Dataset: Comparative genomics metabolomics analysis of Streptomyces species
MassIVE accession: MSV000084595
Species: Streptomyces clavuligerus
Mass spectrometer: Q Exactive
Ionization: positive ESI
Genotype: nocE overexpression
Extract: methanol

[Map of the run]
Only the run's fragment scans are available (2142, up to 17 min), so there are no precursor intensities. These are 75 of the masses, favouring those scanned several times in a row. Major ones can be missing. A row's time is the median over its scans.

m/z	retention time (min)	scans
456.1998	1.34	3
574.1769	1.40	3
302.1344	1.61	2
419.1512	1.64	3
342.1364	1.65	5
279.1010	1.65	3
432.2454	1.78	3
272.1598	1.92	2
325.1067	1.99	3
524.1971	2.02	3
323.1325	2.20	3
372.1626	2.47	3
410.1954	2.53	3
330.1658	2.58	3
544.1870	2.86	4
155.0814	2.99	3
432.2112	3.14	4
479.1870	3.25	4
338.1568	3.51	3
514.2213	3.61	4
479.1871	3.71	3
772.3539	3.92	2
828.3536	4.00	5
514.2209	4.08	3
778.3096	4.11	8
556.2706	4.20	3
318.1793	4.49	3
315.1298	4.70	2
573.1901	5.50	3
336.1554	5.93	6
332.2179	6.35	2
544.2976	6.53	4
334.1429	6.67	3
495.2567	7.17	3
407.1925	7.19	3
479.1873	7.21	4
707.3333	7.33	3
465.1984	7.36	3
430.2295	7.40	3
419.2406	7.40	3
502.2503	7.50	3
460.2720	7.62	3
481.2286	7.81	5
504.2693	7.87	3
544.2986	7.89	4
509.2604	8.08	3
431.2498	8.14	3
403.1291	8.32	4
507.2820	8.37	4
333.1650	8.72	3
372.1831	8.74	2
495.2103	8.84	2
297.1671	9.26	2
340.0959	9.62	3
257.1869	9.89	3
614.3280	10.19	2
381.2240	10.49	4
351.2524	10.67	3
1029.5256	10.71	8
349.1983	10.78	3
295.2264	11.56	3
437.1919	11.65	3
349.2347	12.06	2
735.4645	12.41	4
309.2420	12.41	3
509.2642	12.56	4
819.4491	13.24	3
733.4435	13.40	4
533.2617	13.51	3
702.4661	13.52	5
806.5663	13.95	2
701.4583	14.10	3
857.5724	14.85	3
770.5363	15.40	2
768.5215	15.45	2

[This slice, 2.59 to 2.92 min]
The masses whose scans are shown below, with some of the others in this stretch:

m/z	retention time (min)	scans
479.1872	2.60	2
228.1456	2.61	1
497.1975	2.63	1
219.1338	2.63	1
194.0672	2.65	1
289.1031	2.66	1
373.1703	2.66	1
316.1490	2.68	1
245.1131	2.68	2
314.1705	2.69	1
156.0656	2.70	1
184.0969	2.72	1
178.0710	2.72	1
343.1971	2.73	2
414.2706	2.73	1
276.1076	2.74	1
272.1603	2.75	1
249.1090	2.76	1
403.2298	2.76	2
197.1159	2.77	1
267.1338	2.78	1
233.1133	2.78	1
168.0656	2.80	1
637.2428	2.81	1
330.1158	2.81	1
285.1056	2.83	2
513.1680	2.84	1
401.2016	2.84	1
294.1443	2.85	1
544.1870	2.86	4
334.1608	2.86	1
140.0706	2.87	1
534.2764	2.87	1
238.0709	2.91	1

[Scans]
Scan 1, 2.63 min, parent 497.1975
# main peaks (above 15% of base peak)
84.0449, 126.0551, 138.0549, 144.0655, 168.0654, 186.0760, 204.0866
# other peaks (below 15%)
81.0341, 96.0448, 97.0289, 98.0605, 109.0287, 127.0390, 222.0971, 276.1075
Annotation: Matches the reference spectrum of (NAG)(NAM)-None. Formula C19H32N2O13, ion [M+H]+, structure CC(=O)NC1C(OC2C(CO)OC(O)C(NC(C)=O)C2OC(C)C(=O)O)OC(CO)C(O)C1O.
Peak formulas, by exact mass:
  m/z 276.1075 C11H18NO7+ (piece *C1C(CO)OC(O)C(NC(C)=O)C1OC(C)C(=O)O)
  m/z 204.0866 C8H14NO5+ HexNAc oxonium
  m/z 186.0760 C8H12NO4+
  m/z 168.0654 C8H10NO3+
  m/z 144.0655 C6H10NO3+
  m/z 138.0549 C7H8NO2+
  m/z 126.0551 C6H8NO2+
  m/z 98.0605 C5H8NO+
  m/z 84.0449 C4H6NO+

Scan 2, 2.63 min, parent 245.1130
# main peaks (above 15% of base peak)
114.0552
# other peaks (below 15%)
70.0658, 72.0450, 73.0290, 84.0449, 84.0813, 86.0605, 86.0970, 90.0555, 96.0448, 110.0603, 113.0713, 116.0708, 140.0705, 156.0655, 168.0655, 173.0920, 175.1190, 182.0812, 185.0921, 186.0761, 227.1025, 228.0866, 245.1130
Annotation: Ion formula C10H17N2O5+; adduct and structure open. (p = 0.99). Class: Carboxylic acids and derivatives.
Peak formulas, by exact mass:
  m/z 245.1130 C10H17N2O5+ (precursor)
  m/z 173.0920 C7H13N2O3+
  m/z 156.0655 C7H10NO3+
  m/z 116.0708 C5H10NO2+
  m/z 114.0552 C5H8NO2+
  m/z 113.0713 C5H9N2O+
  m/z 110.0603 C6H8NO+
  m/z 96.0448 C5H6NO+
  m/z 90.0555 C3H8NO2+
  m/z 70.0658 C4H8N+

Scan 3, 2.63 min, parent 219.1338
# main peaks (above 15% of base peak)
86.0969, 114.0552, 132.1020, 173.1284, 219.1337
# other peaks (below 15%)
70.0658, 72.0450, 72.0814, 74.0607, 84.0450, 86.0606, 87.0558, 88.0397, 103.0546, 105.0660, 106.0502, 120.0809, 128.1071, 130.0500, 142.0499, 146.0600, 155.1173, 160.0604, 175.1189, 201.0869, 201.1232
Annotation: [M+H]+ of C9H18N2O4. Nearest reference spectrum Serylleucine, C(CC(C)C)(NC(=O)C(N)CO)C(=O)O; the fit is partial, so an isomer is as likely. Belongs to Carboxylic acids and derivatives.
Peak formulas, by exact mass:
  m/z 219.1337 C9H19N2O4+ (precursor)
  m/z 201.1232 C9H17N2O3+
  m/z 173.1284 C8H17N2O2+
  m/z 155.1173 C8H15N2O+
  m/z 132.1020 C6H14NO2+
  m/z 87.0558 C3H7N2O+
  m/z 86.0969 C5H12N+

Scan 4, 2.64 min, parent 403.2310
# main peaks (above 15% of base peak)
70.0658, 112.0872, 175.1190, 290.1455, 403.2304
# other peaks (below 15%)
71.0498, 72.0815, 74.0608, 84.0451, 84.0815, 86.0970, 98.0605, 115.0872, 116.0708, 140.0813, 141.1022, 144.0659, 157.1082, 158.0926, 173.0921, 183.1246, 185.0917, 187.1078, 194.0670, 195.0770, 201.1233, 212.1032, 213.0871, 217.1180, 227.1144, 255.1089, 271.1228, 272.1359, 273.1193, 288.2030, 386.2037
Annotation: Tentatively Asp-Arg-Ile, CCC(C)C(NC(=O)C(CCCN=C(N)N)NC(=O)C(N)CC(=O)O)C(=O)O or a related isomer (C16H30N6O6, [M+H]+). (p = 0.50).
Peak formulas, by exact mass:
  m/z 403.2304 C16H31N6O6+ (precursor)
  m/z 386.2037 C16H28N5O6+
  m/z 290.1455 C10H20N5O5+
  m/z 288.2030 C12H26N5O3+
  m/z 273.1193 C10H17N4O5+
  m/z 272.1359 C10H18N5O4+
  m/z 227.1144 C9H15N4O3+
  m/z 213.0871 C9H13N2O4+
  m/z 201.1233 C9H17N2O3+
  m/z 185.0917 C8H13N2O3+
  m/z 183.1246 C8H15N4O+
  m/z 175.1190 C6H15N4O2+
  m/z 173.0921 C7H13N2O3+
  m/z 158.0926 C6H12N3O2+
  m/z 157.1082 C6H13N4O+
  m/z 141.1022 C7H13N2O+
  m/z 140.0813 C6H10N3O+
  m/z 116.0708 C5H10NO2+
  m/z 115.0872 C5H11N2O+
  m/z 112.0872 C5H10N3+
  m/z 98.0605 C5H8NO+
  m/z 86.0970 C5H12N+
  m/z 74.0608 C3H8NO+
  m/z 72.0815 C4H10N+
  m/z 70.0658 C4H8N+

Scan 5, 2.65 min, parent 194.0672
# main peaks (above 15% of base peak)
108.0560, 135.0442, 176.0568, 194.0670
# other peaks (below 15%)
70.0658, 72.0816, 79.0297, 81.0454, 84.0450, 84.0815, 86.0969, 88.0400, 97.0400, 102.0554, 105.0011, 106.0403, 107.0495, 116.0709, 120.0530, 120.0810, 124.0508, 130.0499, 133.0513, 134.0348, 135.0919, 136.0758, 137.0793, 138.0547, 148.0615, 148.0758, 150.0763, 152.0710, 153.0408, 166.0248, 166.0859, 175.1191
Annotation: C7H8N5O2+; most likely C7H7N5O2 as [M+H]+. No structure assigned.

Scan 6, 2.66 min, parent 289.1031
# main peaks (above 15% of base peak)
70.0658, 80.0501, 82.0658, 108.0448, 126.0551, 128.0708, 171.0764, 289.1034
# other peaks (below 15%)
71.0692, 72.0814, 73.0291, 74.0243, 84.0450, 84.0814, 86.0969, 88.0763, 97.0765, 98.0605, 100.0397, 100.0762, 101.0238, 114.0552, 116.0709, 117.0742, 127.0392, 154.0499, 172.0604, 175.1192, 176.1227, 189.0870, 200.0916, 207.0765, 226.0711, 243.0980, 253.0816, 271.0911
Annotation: C11H17N2O7+; most likely C11H16N2O7 as [M+H]+. No structure assigned. (p = 0.93). Class: Carboxylic acids and derivatives.
Peak formulas, by exact mass:
  m/z 289.1034 C11H17N2O7+ (precursor)
  m/z 253.0816 C11H13N2O5+
  m/z 200.0916 C9H14NO4+
  m/z 189.0870 C7H13N2O4+
  m/z 172.0604 C7H10NO4+
  m/z 171.0764 C7H11N2O3+
  m/z 128.0708 C6H10NO2+
  m/z 126.0551 C6H8NO2+
  m/z 116.0709 C5H10NO2+
  m/z 114.0552 C5H8NO2+
  m/z 108.0448 C6H6NO+
  m/z 101.0238 C4H5O3+
  m/z 84.0814 C5H10N+
  m/z 82.0658 C5H8N+
  m/z 80.0501 C5H6N+
  m/z 74.0243 C2H4NO2+
  m/z 70.0658 C4H8N+

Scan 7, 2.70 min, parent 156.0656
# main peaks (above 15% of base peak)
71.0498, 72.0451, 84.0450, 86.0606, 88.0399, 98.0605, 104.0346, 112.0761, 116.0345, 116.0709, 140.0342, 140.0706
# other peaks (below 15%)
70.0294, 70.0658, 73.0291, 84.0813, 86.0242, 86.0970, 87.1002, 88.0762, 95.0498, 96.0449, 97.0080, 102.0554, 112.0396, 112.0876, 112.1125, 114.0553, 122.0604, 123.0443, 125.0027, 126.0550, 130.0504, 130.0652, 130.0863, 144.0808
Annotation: Ion formula C7H10NO3+; adduct and structure open. (p = 1.00).
Peak formulas, by exact mass:
  m/z 140.0342 C6H6NO3+
  m/z 130.0504 C5H8NO3+
  m/z 126.0550 C6H8NO2+
  m/z 116.0345 C4H6NO3+
  m/z 114.0553 C5H8NO2+
  m/z 112.0761 C6H10NO+
  m/z 112.0396 C5H6NO2+
  m/z 104.0346 C3H6NO3+
  m/z 102.0554 C4H8NO2+
  m/z 98.0605 C5H8NO+
  m/z 96.0449 C5H6NO+
  m/z 95.0498 C6H7O+
  m/z 88.0399 C3H6NO2+
  m/z 86.0606 C4H8NO+
  m/z 86.0242 C3H4NO2+
  m/z 84.0813 C5H10N+
  m/z 84.0450 C4H6NO+
  m/z 73.0291 C3H5O2+
  m/z 72.0451 C3H6NO+
  m/z 71.0498 C4H7O+
  m/z 70.0658 C4H8N+
  m/z 70.0294 C3H4NO+

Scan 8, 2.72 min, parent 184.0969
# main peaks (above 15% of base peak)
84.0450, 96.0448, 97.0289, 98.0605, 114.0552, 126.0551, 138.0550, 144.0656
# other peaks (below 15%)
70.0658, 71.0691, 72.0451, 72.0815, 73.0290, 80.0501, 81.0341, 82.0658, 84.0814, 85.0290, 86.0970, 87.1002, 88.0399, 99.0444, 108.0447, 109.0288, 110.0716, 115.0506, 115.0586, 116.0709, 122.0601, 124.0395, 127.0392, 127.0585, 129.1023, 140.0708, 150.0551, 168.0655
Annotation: Ion formula C9H14NO3+; adduct and structure open. (p = 0.99).
Peak formulas, by exact mass:
  m/z 168.0655 C8H10NO3+
  m/z 144.0656 C6H10NO3+
  m/z 140.0708 C7H10NO2+
  m/z 138.0550 C7H8NO2+
  m/z 127.0392 C6H7O3+
  m/z 126.0551 C6H8NO2+
  m/z 114.0552 C5H8NO2+
  m/z 109.0288 C6H5O2+
  m/z 98.0605 C5H8NO+
  m/z 97.0289 C5H5O2+
  m/z 96.0448 C5H6NO+
  m/z 88.0399 C3H6NO2+
  m/z 86.0970 C5H12N+
  m/z 85.0290 C4H5O2+
  m/z 84.0814 C5H10N+
  m/z 84.0450 C4H6NO+
  m/z 81.0341 C5H5O+
  m/z 80.0501 C5H6N+
  m/z 70.0658 C4H8N+

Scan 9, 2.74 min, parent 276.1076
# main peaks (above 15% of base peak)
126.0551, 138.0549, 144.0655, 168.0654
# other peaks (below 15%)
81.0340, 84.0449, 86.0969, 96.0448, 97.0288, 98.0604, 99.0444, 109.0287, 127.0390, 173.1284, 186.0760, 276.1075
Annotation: Ion formula C11H18NO7+; adduct and structure open. (p = 1.00). Class: Organooxygen compounds.
Peak formulas, by exact mass:
  m/z 276.1075 C11H18NO7+ (precursor)
  m/z 186.0760 C8H12NO4+
  m/z 168.0654 C8H10NO3+
  m/z 144.0655 C6H10NO3+
  m/z 138.0549 C7H8NO2+
  m/z 126.0551 C6H8NO2+
  m/z 109.0287 C6H5O2+
  m/z 98.0604 C5H8NO+
  m/z 96.0448 C5H6NO+
  m/z 84.0449 C4H6NO+

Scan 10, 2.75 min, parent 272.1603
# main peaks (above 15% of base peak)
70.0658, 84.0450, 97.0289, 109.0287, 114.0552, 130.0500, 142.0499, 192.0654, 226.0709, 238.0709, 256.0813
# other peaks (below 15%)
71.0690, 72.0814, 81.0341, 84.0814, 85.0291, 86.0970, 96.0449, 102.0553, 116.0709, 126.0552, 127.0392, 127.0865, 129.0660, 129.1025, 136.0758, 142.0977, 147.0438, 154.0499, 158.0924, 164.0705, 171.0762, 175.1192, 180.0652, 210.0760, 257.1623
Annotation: Tentatively Gly-Pro-Val, CC(C)C(NC(=O)C1CCCN1C(=O)CN)C(=O)O or a related isomer (C12H21N3O4, [M+H]+). (p = 0.62). Class: Polypeptides. A better scan would help confirm this.
Peak formulas, by exact mass:
  m/z 164.0705 C9H10NO2+
  m/z 154.0499 C7H8NO3+
  m/z 142.0499 C6H8NO3+
  m/z 130.0500 C5H8NO3+
  m/z 129.0660 C5H9N2O2+
  m/z 127.0392 C6H7O3+
  m/z 116.0709 C5H10NO2+
  m/z 114.0552 C5H8NO2+
  m/z 109.0287 C6H5O2+
  m/z 97.0289 C5H5O2+
  m/z 84.0450 C4H6NO+
  m/z 81.0341 C5H5O+
  m/z 72.0814 C4H10N+
  m/z 70.0658 C4H8N+

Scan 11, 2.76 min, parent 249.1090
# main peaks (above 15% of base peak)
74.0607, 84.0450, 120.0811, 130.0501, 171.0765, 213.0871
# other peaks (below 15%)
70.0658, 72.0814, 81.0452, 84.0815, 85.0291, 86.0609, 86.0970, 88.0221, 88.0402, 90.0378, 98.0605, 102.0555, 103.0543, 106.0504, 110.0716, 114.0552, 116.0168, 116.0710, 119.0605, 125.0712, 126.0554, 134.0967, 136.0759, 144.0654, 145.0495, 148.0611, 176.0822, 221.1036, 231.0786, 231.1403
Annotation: Tentative composition C9H17N2O6+. A better scan would help confirm this. (p = 0.53).
Peak formulas, by exact mass:
  m/z 213.0871 C9H13N2O4+
  m/z 171.0765 C7H11N2O3+
  m/z 144.0654 C6H10NO3+
  m/z 130.0501 C5H8NO3+
  m/z 120.0811 C8H10N+
  m/z 119.0605 C7H7N2+
  m/z 116.0710 C5H10NO2+
  m/z 106.0504 C3H8NO3+
  m/z 103.0543 C8H7+
  m/z 102.0555 C4H8NO2+
  m/z 86.0970 C5H12N+
  m/z 85.0291 C4H5O2+
  m/z 84.0815 C5H10N+
  m/z 84.0450 C4H6NO+
  m/z 74.0607 C3H8NO+
  m/z 72.0814 C4H10N+
  m/z 70.0658 C4H8N+

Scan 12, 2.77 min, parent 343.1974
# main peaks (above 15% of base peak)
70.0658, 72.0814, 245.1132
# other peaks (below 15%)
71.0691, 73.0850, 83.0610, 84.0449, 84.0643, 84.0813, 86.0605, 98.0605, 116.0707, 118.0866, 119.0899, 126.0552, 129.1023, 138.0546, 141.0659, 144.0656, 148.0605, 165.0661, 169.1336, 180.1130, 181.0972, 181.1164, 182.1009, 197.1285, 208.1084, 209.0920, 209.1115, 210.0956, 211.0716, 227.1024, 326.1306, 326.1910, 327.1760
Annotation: C15H27N4O5+; most likely C15H26N4O5 as [M+H]+. No structure assigned. (p = 0.90).
Peak formulas, by exact mass:
  m/z 245.1132 C10H17N2O5+
  m/z 197.1285 C10H17N2O2+
  m/z 181.0972 C9H13N2O2+
  m/z 169.1336 C9H17N2O+
  m/z 118.0866 C5H12NO2+
  m/z 98.0605 C5H8NO+
  m/z 86.0605 C4H8NO+
  m/z 84.0813 C5H10N+
  m/z 84.0449 C4H6NO+
  m/z 83.0610 C4H7N2+
  m/z 72.0814 C4H10N+
  m/z 70.0658 C4H8N+
Structure candidates for C15H26N4O5 [M+H]+, most likely first:
  20% Gln-Pro-Val, CC(C)C(NC(=O)C1CCCN1C(=O)C(N)CCC(N)=O)C(=O)O
  80% not listed

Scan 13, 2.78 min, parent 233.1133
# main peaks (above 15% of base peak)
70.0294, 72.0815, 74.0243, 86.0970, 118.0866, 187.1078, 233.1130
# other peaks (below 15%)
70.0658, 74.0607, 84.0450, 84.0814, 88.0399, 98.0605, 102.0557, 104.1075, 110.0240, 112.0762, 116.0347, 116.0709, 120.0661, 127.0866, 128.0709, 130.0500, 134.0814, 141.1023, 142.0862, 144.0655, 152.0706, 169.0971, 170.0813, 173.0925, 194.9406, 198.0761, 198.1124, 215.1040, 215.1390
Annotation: C9H17N2O5+; most likely C9H16N2O5 as [M+H]+. No structure assigned. (p = 0.98).
Peak formulas, by exact mass:
  m/z 233.1130 C9H17N2O5+ (precursor)
  m/z 187.1078 C8H15N2O3+
  m/z 170.0813 C8H12NO3+
  m/z 152.0706 C8H10NO2+
  m/z 141.1023 C7H13N2O+
  m/z 134.0814 C5H12NO3+
  m/z 128.0709 C6H10NO2+
  m/z 118.0866 C5H12NO2+
  m/z 116.0709 C5H10NO2+
  m/z 88.0399 C3H6NO2+
  m/z 86.0970 C5H12N+
  m/z 84.0450 C4H6NO+
  m/z 74.0243 C2H4NO2+
  m/z 72.0815 C4H10N+
  m/z 70.0658 C4H8N+
  m/z 70.0294 C3H4NO+
Structure candidates for C9H16N2O5 [M+H]+, most likely first:
  46% CC(C)C(NC(=O)CC(N)C(=O)O)C(=O)O
  17% Aspartyl-Valine, CC(C)C(NC(=O)C(N)CC(=O)O)C(=O)O
  37% not listed

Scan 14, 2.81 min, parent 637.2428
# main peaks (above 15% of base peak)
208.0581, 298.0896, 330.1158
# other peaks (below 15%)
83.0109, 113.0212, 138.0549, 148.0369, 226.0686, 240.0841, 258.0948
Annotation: Ion formula C24H42N2NaO16+; adduct and structure open. (p = 0.96). Class: Organooxygen compounds.
Peak formulas, by exact mass:
  m/z 298.0896 C11H17NNaO7+
  m/z 258.0948 C9H17NNaO6+
  m/z 208.0581 C8H11NNaO4+
  m/z 113.0212 C3H6NaO3+
  m/z 83.0109 C2H4NaO2+

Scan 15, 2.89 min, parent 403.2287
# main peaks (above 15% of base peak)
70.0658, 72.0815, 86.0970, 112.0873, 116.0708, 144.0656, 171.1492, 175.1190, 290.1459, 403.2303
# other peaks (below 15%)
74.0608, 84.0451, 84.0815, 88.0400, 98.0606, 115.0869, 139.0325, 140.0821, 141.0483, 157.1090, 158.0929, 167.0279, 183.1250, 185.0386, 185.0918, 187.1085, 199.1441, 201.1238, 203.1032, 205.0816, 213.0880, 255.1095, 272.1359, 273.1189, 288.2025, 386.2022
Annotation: C16H31N6O6+; most likely C16H30N6O6 as [M+H]+. No structure assigned. (p = 0.96).
Peak formulas, by exact mass:
  m/z 403.2303 C16H31N6O6+ (precursor)
  m/z 290.1459 C10H20N5O5+
  m/z 273.1189 C10H17N4O5+
  m/z 272.1359 C10H18N5O4+
  m/z 205.0816 C7H13N2O5+
  m/z 203.1032 C8H15N2O4+
  m/z 201.1238 C9H17N2O3+
  m/z 199.1441 C10H19N2O2+
  m/z 187.1085 C8H15N2O3+
  m/z 185.0918 C8H13N2O3+
  m/z 183.1250 C8H15N4O+
  m/z 175.1190 C6H15N4O2+
  m/z 171.1492 C9H19N2O+
  m/z 158.0929 C6H12N3O2+
  m/z 157.1090 C6H13N4O+
  m/z 144.0656 C6H10NO3+
  m/z 140.0821 C6H10N3O+
  m/z 116.0708 C5H10NO2+
  m/z 115.0869 C5H11N2O+
  m/z 112.0873 C5H10N3+
  m/z 98.0606 C5H8NO+
  m/z 86.0970 C5H12N+
  m/z 84.0815 C5H10N+
  m/z 84.0451 C4H6NO+
  m/z 72.0815 C4H10N+
  m/z 70.0658 C4H8N+

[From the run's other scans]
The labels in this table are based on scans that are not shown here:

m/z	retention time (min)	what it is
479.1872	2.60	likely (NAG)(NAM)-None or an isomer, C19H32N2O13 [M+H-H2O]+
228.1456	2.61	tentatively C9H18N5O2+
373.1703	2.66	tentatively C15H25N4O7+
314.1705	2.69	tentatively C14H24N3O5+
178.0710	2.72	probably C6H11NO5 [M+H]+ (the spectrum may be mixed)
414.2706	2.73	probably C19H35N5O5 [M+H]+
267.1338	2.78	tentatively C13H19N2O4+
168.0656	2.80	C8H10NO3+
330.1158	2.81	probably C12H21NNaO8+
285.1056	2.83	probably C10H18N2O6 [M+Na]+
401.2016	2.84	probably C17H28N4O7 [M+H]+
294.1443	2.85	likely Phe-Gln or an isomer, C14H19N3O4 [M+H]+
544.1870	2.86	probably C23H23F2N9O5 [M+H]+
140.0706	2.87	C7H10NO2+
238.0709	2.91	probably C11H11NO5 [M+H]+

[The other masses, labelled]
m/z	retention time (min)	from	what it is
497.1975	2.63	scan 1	putatively (NAG)(NAM)-None, C19H32N2O13 [M+H]+
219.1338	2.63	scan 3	tentatively Serylleucine or an isomer, C9H18N2O4 [M+H]+
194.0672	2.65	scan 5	probably C7H7N5O2 [M+H]+
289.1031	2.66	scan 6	probably C11H16N2O7 [M+H]+
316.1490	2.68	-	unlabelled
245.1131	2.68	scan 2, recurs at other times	C10H17N2O5+ (perhaps background, or a peak's tail)
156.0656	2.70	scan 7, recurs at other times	C7H10NO3+ (perhaps background, or a peak's tail)
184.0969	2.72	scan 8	C9H14NO3+
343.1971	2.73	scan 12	probably C15H26N4O5 [M+H]+
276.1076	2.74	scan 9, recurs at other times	C11H18NO7+ (perhaps background, or a peak's tail)
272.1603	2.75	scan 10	tentatively Gly-Pro-Val or an isomer, C12H21N3O4 [M+H]+
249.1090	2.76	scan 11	tentatively C9H17N2O6+
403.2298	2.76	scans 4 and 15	tentatively Asp-Arg-Ile or an isomer, C16H30N6O6 [M+H]+
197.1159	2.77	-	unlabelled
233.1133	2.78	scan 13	probably C9H16N2O5 [M+H]+
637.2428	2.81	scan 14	C24H42N2NaO16+
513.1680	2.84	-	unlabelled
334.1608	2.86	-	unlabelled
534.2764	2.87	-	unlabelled